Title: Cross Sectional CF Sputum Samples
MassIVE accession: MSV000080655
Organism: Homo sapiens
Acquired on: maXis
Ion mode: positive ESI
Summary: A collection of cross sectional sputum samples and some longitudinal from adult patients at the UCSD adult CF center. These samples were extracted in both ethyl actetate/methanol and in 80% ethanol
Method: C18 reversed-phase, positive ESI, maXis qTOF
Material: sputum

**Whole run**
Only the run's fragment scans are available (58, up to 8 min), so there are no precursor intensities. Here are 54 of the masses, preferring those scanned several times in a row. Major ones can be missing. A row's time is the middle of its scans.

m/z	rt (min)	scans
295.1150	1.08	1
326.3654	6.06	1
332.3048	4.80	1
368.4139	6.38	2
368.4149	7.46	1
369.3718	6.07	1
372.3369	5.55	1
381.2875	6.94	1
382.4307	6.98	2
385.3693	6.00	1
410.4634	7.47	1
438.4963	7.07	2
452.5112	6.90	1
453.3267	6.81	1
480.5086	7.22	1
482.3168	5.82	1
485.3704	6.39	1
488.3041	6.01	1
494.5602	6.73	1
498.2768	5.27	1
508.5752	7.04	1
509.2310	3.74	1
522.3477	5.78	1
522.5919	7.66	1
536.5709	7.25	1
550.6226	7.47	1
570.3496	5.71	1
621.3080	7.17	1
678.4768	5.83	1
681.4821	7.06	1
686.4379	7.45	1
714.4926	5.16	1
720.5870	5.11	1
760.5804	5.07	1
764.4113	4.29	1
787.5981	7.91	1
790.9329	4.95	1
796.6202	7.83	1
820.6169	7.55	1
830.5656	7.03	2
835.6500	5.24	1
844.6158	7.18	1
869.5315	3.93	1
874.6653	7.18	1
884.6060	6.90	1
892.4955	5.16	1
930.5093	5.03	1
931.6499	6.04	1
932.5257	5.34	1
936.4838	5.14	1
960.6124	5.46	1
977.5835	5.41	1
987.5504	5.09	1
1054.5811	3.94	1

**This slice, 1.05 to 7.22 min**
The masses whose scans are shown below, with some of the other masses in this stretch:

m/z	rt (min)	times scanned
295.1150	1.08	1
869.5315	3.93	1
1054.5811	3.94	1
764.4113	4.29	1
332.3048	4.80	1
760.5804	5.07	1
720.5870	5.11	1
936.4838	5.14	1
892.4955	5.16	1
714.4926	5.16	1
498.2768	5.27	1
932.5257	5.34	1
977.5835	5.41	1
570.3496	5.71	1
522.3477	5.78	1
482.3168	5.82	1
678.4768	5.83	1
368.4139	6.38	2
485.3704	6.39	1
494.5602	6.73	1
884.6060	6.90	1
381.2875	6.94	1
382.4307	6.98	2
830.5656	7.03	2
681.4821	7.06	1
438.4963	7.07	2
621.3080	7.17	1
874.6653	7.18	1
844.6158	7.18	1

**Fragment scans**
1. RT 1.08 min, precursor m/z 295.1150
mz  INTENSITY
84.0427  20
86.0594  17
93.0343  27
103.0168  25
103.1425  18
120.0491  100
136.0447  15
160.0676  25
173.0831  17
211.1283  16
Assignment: By mass alone: 93.0343 C6H5O+, 86.0594 C4H8NO+. Formula: undetermined. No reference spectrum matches.

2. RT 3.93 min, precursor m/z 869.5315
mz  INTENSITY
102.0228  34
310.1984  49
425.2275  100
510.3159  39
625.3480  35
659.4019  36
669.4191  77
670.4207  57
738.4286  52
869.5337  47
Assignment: Formula: undetermined. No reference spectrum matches.

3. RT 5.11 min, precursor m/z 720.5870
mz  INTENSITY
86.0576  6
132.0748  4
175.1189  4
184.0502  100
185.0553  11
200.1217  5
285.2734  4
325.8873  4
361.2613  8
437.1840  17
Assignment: Tentative composition C40H83NO7P+. A better scan would help confirm this. Estimated probability 0.69.

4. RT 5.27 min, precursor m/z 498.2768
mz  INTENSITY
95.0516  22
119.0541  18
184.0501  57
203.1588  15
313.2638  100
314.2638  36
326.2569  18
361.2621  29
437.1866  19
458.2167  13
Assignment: Formula: undetermined. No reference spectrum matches.

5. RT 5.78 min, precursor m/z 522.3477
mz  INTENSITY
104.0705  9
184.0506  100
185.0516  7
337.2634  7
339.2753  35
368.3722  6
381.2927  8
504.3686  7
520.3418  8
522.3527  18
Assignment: By mass alone: 104.0705 C4H10NO2+. Formula: undetermined. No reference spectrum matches.

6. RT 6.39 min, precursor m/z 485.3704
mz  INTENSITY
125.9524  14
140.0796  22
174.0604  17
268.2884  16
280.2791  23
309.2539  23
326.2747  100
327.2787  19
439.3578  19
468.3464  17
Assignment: Neutral losses: NH3 to 468.3464. Ranked ion formulas (unconfirmed): C23H54N2O6P+ 0.29. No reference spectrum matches.

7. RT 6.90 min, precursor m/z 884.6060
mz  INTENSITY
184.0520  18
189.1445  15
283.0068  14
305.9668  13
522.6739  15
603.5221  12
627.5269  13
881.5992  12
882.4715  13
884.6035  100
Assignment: Probably Hex2Cer 34:1;O2, C46H87NO13, as [M+Na]+. This ion alone may not settle the call. Estimated probability 0.70.

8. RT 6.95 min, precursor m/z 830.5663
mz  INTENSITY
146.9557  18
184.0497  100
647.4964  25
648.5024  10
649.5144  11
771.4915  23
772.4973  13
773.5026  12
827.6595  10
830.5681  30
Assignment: Neutral losses: C3H9N to 771.4915. Formula: undetermined. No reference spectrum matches.

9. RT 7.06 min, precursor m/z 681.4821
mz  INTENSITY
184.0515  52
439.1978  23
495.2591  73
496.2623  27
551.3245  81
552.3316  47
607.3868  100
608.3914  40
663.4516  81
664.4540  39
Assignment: Tentative composition C42H67NO4P+. The selected precursor is its M+1 isotope peak. Estimated probability 0.83.

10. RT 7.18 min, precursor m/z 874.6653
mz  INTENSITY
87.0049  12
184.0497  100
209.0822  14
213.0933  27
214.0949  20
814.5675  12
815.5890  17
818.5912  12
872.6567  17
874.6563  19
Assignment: Neutral losses: C3H9N to 815.5890. Formula: undetermined. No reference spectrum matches.

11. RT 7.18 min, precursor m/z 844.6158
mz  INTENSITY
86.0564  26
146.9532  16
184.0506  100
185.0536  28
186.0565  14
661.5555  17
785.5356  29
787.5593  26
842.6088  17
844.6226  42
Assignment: Tentative composition C46H86NO12+. This ion alone may not settle the call. Estimated probability 0.58.
Fragment ions: m/z 661.5555 C45H73O3+ | m/z 785.5356 C43H77O12+ (C3H9N lost) | m/z 787.5593 C43H79O12+ (C3H7N lost) | m/z 844.6226 precursor

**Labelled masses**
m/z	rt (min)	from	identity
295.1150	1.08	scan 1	no label
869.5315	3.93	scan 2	no label
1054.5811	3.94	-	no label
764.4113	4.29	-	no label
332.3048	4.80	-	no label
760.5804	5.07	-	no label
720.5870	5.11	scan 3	tentatively C40H83NO7P+
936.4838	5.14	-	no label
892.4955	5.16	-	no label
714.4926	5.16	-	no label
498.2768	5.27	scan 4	no label
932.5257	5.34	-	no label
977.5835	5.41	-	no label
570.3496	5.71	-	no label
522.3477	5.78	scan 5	no label
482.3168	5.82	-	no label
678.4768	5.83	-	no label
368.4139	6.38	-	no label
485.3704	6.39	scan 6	no label
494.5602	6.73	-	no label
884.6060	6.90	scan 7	likely Hex2Cer 34:1;O2, C46H87NO13 [M+Na]+
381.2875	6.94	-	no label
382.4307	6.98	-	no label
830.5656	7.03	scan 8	no label
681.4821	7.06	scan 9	perhaps an isotope peak of C42H67NO4P+
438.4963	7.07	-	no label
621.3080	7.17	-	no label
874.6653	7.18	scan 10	no label
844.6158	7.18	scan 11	tentatively C46H86NO12+